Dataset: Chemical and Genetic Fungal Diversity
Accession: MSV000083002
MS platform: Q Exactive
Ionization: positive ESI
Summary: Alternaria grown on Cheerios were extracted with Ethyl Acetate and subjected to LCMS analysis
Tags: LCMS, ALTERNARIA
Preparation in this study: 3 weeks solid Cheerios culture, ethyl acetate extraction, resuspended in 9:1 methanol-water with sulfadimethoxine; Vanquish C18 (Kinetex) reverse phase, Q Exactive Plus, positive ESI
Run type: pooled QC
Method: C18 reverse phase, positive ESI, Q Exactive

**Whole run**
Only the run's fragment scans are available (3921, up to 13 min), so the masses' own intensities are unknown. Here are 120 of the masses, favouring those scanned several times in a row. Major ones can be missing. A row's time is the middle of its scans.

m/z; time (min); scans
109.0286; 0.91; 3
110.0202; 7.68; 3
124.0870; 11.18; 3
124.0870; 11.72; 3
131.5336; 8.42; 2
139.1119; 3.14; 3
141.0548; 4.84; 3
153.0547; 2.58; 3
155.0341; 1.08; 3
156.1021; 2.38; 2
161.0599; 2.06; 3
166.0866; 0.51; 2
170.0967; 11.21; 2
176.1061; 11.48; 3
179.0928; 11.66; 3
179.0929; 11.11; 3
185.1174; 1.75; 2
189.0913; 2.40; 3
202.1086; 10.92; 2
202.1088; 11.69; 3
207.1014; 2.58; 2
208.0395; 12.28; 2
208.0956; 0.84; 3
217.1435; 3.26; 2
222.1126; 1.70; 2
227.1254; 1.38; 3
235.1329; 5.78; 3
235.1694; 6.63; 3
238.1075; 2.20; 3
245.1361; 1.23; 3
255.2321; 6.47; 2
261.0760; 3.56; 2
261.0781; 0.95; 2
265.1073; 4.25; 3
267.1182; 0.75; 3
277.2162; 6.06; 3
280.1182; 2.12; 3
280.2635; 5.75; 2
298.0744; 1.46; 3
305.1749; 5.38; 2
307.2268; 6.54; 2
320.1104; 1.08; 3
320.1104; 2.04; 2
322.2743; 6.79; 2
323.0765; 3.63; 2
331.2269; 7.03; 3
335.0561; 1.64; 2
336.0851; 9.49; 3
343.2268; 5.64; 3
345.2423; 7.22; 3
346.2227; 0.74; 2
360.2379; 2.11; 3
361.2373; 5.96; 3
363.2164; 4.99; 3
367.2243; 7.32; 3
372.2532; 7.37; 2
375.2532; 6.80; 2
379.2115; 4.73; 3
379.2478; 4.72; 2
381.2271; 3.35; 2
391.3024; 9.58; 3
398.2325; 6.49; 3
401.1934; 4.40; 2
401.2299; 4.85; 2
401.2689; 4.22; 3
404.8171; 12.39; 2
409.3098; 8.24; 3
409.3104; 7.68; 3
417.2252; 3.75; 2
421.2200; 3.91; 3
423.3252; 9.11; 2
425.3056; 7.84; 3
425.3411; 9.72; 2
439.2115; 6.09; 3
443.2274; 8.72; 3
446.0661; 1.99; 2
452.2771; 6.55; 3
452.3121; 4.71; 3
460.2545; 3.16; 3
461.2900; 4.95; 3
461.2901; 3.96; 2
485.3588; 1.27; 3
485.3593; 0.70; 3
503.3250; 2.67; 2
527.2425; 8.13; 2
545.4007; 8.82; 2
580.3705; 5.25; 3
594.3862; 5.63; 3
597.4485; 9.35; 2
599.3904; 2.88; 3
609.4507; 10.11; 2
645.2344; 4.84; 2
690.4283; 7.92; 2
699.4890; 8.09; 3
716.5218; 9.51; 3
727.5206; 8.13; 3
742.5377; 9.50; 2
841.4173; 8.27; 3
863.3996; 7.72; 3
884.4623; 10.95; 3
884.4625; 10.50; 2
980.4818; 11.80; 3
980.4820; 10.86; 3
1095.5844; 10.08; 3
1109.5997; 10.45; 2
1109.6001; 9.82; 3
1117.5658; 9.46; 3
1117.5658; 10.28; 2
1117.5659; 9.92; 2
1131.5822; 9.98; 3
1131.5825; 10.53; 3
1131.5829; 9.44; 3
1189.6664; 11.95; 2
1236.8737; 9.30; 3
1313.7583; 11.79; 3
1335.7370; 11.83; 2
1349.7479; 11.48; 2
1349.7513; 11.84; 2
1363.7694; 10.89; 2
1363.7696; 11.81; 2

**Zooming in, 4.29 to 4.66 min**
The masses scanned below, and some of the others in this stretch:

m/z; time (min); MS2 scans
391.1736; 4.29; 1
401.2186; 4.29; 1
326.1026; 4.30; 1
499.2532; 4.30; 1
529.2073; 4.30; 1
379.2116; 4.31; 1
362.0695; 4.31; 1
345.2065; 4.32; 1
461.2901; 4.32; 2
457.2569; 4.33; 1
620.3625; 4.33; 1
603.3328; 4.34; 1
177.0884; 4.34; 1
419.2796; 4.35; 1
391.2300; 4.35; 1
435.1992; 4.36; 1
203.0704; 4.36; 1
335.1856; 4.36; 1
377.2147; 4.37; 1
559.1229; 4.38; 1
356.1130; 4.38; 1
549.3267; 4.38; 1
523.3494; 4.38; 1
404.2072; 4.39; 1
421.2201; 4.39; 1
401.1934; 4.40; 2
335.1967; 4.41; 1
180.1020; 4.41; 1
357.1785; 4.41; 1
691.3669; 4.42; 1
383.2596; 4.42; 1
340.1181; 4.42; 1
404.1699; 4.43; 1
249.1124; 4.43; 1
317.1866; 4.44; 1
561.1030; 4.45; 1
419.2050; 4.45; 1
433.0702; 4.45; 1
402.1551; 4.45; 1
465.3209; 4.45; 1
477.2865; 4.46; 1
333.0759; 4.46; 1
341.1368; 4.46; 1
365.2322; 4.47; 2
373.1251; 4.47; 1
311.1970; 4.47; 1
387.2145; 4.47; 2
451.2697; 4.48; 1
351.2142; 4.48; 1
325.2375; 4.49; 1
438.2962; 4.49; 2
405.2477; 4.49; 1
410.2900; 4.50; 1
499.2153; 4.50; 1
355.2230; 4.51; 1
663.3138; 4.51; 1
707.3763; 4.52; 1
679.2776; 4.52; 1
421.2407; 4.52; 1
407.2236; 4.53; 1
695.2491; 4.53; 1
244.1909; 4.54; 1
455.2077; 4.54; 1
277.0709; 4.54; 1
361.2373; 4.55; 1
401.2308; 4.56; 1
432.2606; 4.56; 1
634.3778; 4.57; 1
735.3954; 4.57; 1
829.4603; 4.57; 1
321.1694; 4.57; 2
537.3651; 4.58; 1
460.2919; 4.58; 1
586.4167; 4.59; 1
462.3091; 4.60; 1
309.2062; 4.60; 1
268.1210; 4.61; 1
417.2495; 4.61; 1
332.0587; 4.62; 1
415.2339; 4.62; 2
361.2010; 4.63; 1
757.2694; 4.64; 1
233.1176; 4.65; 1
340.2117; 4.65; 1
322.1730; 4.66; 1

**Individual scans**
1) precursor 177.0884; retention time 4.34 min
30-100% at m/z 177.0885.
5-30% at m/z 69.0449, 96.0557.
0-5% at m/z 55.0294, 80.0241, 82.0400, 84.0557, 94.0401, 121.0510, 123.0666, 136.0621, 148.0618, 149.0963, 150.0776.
The ion is C7H9N6+. Confidence 0.99.

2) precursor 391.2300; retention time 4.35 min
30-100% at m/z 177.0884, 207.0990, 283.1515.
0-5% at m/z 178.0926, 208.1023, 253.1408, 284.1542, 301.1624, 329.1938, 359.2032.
[M+H]+, C15H30N6O6, n1c(N(COC)COC)nc(N(COC)COC)nc1N(COC)COC, Hexa(methoxymethyl)melamine [level 2] Isomers are not excluded. Compound class: Organic nitrogen compounds / Organonitrogen compounds.

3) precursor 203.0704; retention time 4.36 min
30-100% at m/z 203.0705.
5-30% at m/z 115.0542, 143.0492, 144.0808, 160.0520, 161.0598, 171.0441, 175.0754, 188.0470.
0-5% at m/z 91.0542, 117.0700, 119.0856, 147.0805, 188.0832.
The ion is C12H11O3+. Confidence 1.00.
Candidates for C12H12O4 [M+H-H2O]+, with the chance of each: Feruperic acid, COc1cc(C=CC=CC(=O)O)ccc1O (0.09); Niveoglaucin A, COc1c(O)cccc1C=CC=CC(=O)O (0.05); other (0.86)

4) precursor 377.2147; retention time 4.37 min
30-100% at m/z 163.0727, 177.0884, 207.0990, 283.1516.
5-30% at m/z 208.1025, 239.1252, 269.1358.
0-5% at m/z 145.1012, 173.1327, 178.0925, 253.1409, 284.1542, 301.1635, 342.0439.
Fragment formulas: 207.0990 C8H11N6O+, 177.0884 C7H9N6+, 163.0727 C6H7N6+. Level 2: C14H28N6O6 | [M+H]+ | COCN(CO)c1nc(N(COC)COC)nc(N(COC)COC)n1 Regioisomers cannot be ruled out by MS2.

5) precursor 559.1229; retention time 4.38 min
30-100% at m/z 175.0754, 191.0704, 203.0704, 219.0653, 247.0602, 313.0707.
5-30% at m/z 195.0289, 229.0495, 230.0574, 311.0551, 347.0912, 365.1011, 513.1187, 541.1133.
The ion is C30H23O11+. Confidence 0.95.

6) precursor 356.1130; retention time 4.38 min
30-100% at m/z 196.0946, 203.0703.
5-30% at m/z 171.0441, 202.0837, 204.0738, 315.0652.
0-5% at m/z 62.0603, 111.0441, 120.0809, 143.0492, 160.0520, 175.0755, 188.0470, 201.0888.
Fragments: 203.0703 C12H11O3+, 171.0441 C11H7O2+. The ion is C19H18NO6+. Confidence 1.00. Class: Benzene and substituted derivatives.

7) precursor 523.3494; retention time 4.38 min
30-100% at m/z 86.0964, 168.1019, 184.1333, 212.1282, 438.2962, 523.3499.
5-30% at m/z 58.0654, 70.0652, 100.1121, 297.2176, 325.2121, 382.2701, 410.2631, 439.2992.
Ion C27H47N4O6+, likely [M+H]+ of C27H46N4O6; structure open. Confidence 0.97. Class: Peptidomimetics.

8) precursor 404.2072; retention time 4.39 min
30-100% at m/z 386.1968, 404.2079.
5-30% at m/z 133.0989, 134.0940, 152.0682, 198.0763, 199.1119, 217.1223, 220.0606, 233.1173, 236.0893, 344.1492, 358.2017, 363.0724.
The ion is C22H30NO6+. Confidence 0.99.

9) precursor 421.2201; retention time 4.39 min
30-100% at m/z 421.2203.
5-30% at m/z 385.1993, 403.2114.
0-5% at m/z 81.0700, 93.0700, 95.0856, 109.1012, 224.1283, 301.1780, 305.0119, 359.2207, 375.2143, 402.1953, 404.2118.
Ion C21H34NaO7+, likely [M+Na]+ of C21H34O7; structure open.

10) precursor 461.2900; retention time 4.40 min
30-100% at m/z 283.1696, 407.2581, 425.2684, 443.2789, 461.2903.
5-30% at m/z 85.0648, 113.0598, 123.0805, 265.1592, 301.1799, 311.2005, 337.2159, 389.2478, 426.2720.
Ion C27H41O6+, likely [M+H]+ of C27H40O6; structure open. Confidence 0.76.

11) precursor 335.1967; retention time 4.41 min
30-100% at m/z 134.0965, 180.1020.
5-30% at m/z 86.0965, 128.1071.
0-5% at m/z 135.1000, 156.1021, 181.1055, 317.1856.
Ion C18H27N2O4+, likely [M+H]+ of C18H26N2O4; structure open. Confidence 1.00. Class: Carboxylic acids and derivatives.
Candidates for C18H26N2O4 [M+H]+, with the chance of each: Simplicilliumtide H, CCC(C)C(NC(C)=O)C(=O)N(C)C(Cc1ccccc1)C(=O)O (0.24); CC(=O)NC(CC(C)C)C(=O)N(C)C(Cc1ccccc1)C(=O)O (in silico) (0.06); other (0.70)

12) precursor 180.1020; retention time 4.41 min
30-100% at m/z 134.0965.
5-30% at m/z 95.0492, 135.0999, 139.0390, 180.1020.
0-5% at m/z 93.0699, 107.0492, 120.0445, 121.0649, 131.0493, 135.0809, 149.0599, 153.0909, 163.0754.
The ion is C10H14NO2+. Confidence 1.00. Class: Carboxylic acids and derivatives. Possibly formed in the source.

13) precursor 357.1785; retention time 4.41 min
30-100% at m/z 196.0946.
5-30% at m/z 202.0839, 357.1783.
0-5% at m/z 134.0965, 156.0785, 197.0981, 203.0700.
Appears at about the same time as scan 11, and together they fit one molecule, C18H26N2O4, as [M+H]+ there and [M+Na]+ here. That would make the ion C18H26N2NaO4+.
Candidates for C18H26N2O4 [M+Na]+, with the chance of each: Simplicilliumtide H, CCC(C)C(NC(C)=O)C(=O)N(C)C(Cc1ccccc1)C(=O)O (0.28); CC(=O)NC(CC(C)C)C(=O)N(C)C(Cc1ccccc1)C(=O)O (in silico) (0.10); CC(NC(=O)C(C)(C)C)C(=O)N(C)C(Cc1ccccc1)C(=O)O (0.06); other (0.56)

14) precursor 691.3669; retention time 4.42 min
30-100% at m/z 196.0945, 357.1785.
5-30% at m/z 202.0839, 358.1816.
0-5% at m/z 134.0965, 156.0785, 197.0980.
Appears at about the same time as scan 11, and together they fit one molecule, C18H26N2O4, as [M+H]+ there and [2M+Na]+ here. That would make the ion C36H52N4NaO8+.

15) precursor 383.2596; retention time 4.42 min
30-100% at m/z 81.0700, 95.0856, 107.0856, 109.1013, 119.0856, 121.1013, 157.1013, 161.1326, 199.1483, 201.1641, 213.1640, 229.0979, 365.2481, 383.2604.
Ion formula probably C25H35O3+. This ion alone may not settle the call. Confidence 0.83.

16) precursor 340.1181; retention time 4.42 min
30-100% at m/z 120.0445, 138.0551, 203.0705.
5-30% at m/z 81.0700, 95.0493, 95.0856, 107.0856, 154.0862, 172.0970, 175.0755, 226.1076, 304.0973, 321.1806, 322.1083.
Ion C19H18NO5+, likely [M+H]+ of C19H17NO5; structure open. Confidence 0.95.

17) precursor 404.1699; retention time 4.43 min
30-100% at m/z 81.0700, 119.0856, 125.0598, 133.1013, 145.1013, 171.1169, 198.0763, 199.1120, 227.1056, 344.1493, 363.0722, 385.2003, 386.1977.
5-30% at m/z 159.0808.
Ion formula probably C21H26NO7+. This scan alone may not settle the call. Confidence 0.75.

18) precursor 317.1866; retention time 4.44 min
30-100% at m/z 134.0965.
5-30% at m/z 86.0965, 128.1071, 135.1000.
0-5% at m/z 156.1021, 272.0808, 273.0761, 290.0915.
Comes out with scan 11, and together they fit one molecule, C18H26N2O4, as [M+H]+ there and [M+H-H2O]+ here. That would make the ion C18H25N2O3+.
Candidates for C18H26N2O4 [M+H-H2O]+, with the chance of each: Simplicilliumtide H, CCC(C)C(NC(C)=O)C(=O)N(C)C(Cc1ccccc1)C(=O)O (0.34); CC(=O)NC(CC(C)C)C(=O)N(C)C(Cc1ccccc1)C(=O)O (in silico) (0.06); other (0.60)

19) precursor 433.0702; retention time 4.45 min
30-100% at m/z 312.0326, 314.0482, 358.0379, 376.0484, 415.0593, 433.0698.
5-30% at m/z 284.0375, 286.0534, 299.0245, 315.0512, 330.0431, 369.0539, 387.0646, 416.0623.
Reads as iron adduct ion (FeC18H21N2O7+). Confidence 0.57.

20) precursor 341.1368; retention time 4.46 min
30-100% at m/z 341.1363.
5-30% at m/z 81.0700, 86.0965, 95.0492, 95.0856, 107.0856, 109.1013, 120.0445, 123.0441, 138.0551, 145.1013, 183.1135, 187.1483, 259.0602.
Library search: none. No formula scored well. Small ions: 145.1013 C11H13+, 138.0551 C7H8NO2+, 107.0856 C8H11+, 95.0492 C6H7O+, 81.0700 C6H9+.

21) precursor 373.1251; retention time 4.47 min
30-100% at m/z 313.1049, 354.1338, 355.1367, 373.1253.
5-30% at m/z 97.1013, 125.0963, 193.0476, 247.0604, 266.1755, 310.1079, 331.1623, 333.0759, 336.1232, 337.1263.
Ion formula probably C18H22NaO7+. This scan alone may not settle the call. Some main peaks are unassigned, so the spectrum may be mixed.

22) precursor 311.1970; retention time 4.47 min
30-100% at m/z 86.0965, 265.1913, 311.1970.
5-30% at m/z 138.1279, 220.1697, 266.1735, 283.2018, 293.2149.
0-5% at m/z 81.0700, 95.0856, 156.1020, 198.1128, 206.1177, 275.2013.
Ion C16H27N2O4+, likely [M+H]+ of C16H26N2O4; structure open. Confidence 0.80.

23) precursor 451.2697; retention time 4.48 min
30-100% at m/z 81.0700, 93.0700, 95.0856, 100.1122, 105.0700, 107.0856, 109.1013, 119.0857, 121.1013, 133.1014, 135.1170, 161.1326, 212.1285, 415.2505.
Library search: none. Candidate ion formulas, none certain: C26H35N4O3+, score 0.22. Small ions: 107.0856 C8H11+, 100.1122 C6H14N+, 95.0856 C7H11+, 93.0700 C7H9+, 81.0700 C6H9+.

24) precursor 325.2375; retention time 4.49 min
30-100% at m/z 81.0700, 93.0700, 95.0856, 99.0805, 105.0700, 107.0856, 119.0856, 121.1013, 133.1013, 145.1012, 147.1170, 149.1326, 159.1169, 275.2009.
Ion C19H33O4+, likely [M+H]+ of C19H32O4; structure open. Confidence 0.87.

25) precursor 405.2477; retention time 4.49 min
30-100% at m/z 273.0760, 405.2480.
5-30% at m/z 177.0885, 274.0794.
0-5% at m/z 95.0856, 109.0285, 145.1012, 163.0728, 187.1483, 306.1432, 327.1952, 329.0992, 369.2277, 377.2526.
The ion is C19H34N4NaO4+. This ion alone may not settle the call.

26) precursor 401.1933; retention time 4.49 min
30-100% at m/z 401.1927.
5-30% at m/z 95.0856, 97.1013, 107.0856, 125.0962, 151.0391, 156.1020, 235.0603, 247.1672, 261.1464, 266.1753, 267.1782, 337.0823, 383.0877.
Assigned ions: 261.1464 C14H22NaO3+, 247.1672 C14H24NaO2+, 235.0603 C12H11O5+. Ion C21H30NaO6+, likely [M+Na]+ of C21H30O6; structure open. Confidence 0.85.

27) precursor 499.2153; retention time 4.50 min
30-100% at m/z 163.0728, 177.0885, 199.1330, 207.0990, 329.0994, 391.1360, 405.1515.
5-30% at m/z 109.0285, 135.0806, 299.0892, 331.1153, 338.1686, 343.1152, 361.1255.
Ion formula probably C22H36NaO11+. This ion alone may not settle the call. Confidence 0.73.

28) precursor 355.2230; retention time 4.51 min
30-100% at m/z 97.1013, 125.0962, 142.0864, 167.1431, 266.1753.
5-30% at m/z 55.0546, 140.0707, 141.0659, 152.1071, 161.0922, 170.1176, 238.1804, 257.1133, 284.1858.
Ion C18H31N2O5+, likely [M+H]+ of C18H30N2O5; structure open. Confidence 0.71.
Candidates for C18H30N2O5 [M+H]+, with the chance of each: CCC(C)C1OC(=O)C(C)NC(=O)CN(C)C(=O)C(C)(C)C(=O)C1C (0.20); other (0.80)

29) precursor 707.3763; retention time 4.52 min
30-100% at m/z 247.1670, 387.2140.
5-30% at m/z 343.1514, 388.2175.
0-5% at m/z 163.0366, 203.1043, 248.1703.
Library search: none. Candidate ion formulas, none certain: C39H56NaO10+, score 0.62. Top candidate: [M+Na]+ of C39H56O10.

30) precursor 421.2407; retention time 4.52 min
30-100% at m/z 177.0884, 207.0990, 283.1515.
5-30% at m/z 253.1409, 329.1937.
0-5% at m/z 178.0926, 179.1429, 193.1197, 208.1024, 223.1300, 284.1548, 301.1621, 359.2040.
Assigned product ions: 329.1937 C13H25N6O4+, 207.0990 C8H11N6O+, 177.0884 C7H9N6+. [M+H]+ of C16H32N6O7, probably COCOCN(COC)c1nc(N(COC)COC)nc(N(COC)COC)n1. Confidence 0.76. Class: Organonitrogen compounds.
Candidates for C16H32N6O7 [M+H]+, with the chance of each: COCOCN(COC)c1nc(N(COC)COC)nc(N(COC)COC)n1 (0.76); other (0.24)

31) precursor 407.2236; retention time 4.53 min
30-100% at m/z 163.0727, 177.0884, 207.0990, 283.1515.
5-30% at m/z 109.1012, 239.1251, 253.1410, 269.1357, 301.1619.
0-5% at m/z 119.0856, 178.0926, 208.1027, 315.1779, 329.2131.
Fragments: 207.0990 C8H11N6O+, 177.0884 C7H9N6+, 163.0727 C6H7N6+. Ion C15H31N6O7+, likely [M+H]+ of C15H30N6O7; structure open. Confidence 0.74.
Candidates for C15H30N6O7 [M+H]+, with the chance of each: COCOCN(COC)c1nc(N(CO)COC)nc(N(COC)COC)n1 (0.49); other (0.51)

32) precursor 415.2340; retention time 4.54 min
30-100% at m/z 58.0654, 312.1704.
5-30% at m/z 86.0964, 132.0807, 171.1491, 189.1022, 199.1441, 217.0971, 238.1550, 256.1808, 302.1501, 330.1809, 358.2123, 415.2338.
Level 2: Tentoxin | C22H30N4O4 | [M+H]+ | CC(C)CC1NC(=O)C(C)N(C)C(=O)CNC(=O)C(=Cc2ccccc2)N(C)C1=O Stereochemistry is not determined.

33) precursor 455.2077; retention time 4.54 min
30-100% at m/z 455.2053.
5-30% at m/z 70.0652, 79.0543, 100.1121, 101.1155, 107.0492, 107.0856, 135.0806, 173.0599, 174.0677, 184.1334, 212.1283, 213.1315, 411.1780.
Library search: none. Candidate ion formulas, none certain: C27H27N4O3+, score 0.71. Top candidate: [M+H]+ of C27H26N4O3. Assuming C27H27N4O3+: fragment formulas: 107.0856 C8H11+, 100.1121 C6H14N+, 79.0543 C6H7+.

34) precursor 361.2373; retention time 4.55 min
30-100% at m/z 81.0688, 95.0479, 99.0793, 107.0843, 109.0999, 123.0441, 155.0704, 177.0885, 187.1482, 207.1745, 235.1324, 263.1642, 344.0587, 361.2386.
Fragment formulas: 263.1642 C16H23O3+, 235.1324 C14H19O3+, 207.1745 C14H23O+, 187.1482 C14H19+, 155.0704 C8H11O3+, 123.0441 C7H7O2+. The ion is C22H33O4+. Confidence 1.00.

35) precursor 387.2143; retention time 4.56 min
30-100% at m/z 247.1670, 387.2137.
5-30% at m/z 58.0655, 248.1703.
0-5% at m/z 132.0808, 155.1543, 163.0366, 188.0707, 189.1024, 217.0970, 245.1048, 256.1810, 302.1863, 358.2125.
Ion C21H32NaO5+, likely [M+Na]+ of C21H32O5; structure open. Confidence 0.75.
Candidates for C21H32O5 [M+Na]+, with the chance of each: Talarolutin B, CC1CC(=O)C2=C(O1)OC1(C)CCC3C(C)(C)C(O)CC(O)C3(C)C1C2 (0.14); Tricycloalternarene 6a, CC(CCC(O)C(C)(C)O)C1=CCC2(C)OC3=C(CC12)C(=O)CCC3O (0.03); Tricycloalternarene 6b, CC(CCC(O)C(C)(C)O)C1=CCC2(C)OC3=C(CC12)C(=O)C(O)CC3 (0.03); other (0.80)

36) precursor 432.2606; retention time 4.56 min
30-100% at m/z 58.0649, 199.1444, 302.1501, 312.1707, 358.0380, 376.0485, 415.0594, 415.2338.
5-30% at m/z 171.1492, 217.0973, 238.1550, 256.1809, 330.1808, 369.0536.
Elutes with scan 32, and the two masses fit one molecule, C22H30N4O4, as [M+H]+ there and [M+NH4]+ here. Fragments: 415.2338 C22H31N4O4+, 312.1707 C18H22N3O2+, 302.1501 C16H20N3O3+, 58.0649 C3H8N+. Tentatively Tentoxin, CC(C)CC1NC(=O)C(C)N(C)C(=O)CNC(=O)C(=Cc2ccccc2)N(C)C1=O or a related isomer (C22H30N4O4, [M+NH4]+). Confidence 0.66. Class: Carboxylic acids and derivatives.

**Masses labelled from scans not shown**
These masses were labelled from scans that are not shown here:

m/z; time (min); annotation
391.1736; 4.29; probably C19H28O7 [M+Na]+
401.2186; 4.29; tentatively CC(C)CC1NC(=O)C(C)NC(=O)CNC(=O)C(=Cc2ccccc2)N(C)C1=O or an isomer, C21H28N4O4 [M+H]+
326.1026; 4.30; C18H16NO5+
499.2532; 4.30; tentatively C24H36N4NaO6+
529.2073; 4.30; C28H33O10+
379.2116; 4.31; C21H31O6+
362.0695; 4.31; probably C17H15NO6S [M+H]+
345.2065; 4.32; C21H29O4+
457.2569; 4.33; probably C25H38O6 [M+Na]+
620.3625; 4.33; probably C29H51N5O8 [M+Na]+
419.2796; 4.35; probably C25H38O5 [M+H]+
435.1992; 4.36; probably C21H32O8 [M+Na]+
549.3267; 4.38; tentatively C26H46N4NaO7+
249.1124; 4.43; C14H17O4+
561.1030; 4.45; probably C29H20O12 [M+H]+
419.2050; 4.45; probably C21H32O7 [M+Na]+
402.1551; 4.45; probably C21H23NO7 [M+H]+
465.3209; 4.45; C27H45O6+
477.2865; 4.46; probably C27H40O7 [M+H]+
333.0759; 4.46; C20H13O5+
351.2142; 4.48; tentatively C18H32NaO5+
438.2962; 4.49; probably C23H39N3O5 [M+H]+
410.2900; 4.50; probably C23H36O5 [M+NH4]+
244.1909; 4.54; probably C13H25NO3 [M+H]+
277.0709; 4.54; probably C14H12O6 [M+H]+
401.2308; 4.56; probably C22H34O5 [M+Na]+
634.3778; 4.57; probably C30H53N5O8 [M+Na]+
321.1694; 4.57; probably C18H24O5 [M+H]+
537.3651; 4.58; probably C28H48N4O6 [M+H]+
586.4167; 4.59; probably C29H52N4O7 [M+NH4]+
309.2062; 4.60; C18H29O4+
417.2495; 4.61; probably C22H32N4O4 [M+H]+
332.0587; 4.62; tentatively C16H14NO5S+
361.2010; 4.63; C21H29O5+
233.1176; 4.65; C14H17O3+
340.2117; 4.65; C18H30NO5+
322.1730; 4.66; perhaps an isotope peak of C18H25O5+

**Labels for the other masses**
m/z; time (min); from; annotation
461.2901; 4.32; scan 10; probably C27H40O6 [M+H]+
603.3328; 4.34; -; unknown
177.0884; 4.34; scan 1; C7H9N6+
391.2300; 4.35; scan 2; putatively Hexa(methoxymethyl)melamine, C15H30N6O6 [M+H]+, usually a lab contaminant
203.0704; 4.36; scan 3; C12H11O3+
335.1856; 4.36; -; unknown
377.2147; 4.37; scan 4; putatively COCN(CO)c1nc(N(COC)COC)nc(N(COC)COC)n1, C14H28N6O6 [M+H]+, usually a lab contaminant
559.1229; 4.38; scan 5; C30H23O11+
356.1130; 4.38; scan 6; C19H18NO6+
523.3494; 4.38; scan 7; probably C27H46N4O6 [M+H]+
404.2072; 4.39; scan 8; C22H30NO6+
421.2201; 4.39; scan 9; probably C21H34O7 [M+Na]+
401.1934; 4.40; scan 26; probably C21H30O6 [M+Na]+
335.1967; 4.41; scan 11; probably C18H26N2O4 [M+H]+
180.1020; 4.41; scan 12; C10H14NO2+
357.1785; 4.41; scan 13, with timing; probably [M+Na]+ of the molecule that gives 335.1967 (C18H26N2O4)
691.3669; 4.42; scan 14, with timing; probably [2M+Na]+ of the molecule that gives 335.1967 (C18H26N2O4)
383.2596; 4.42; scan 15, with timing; probably [M+H-2H2O]+ of the molecule that gives 419.2796 (C25H38O5)
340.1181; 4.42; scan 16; probably C19H17NO5 [M+H]+
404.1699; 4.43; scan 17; tentatively C21H26NO7+
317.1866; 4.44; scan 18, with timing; probably [M+H-H2O]+ of the molecule that gives 335.1967 (C18H26N2O4)
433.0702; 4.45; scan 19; probably an iron adduct ion
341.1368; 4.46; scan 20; unknown
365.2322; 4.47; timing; probably [M+H]+ of the molecule that gives 387.2145 (C21H32O5)
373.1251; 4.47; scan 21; tentatively C18H22NaO7+ (the spectrum may be mixed)
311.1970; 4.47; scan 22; probably C16H26N2O4 [M+H]+
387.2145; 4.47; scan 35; probably C21H32O5 [M+Na]+
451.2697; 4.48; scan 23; unknown
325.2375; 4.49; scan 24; probably C19H32O4 [M+H]+
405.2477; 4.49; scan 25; probably C19H34N4NaO4+
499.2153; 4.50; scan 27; tentatively C22H36NaO11+
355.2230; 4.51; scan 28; probably C18H30N2O5 [M+H]+
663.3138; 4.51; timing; probably [2M+Na]+ of the molecule that gives 321.1694 (C18H24O5)
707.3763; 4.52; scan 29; unknown
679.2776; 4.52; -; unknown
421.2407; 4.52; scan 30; likely COCOCN(COC)c1nc(N(COC)COC)nc(N(COC)COC)n1, C16H32N6O7 [M+H]+, usually a lab contaminant
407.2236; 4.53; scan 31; probably C15H30N6O7 [M+H]+
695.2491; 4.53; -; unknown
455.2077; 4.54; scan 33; unknown
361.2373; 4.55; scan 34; C22H33O4+
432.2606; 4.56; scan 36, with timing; probably [M+NH4]+ of the molecule that gives 415.2339 (putatively Tentoxin or an isomer)
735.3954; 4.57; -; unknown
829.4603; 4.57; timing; probably [2M+H]+ of the molecule that gives 415.2339 (putatively Tentoxin or an isomer)
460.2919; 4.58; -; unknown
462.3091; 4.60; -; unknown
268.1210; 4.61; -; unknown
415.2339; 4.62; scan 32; putatively Tentoxin or an isomer, C22H30N4O4 [M+H]+
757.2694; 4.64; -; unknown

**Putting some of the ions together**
- At 4.35 min, 2 masses probably come from one molecule, C25H38O5: 419.2796 [M+H]+ and 383.2596 [M+H-2H2O]+.
- At 4.41 min, 4 masses probably come from one molecule, C18H26N2O4: 335.1967 [M+H]+, 357.1785 [M+Na]+, 317.1866 [M+H-H2O]+ and 691.3669 [2M+Na]+.
- At 4.47 min, 2 masses probably come from one molecule, C21H32O5: 387.2145 [M+Na]+ and 365.2322 [M+H]+.
- At 4.57 min, 2 masses probably come from one molecule, C18H24O5: 321.1694 [M+H]+ and 663.3138 [2M+Na]+.
- At 4.62 min, 3 masses probably come from one molecule, putatively Tentoxin or an isomer (C22H30N4O4): 415.2339 [M+H]+, 432.2606 [M+NH4]+ and 829.4603 [2M+H]+.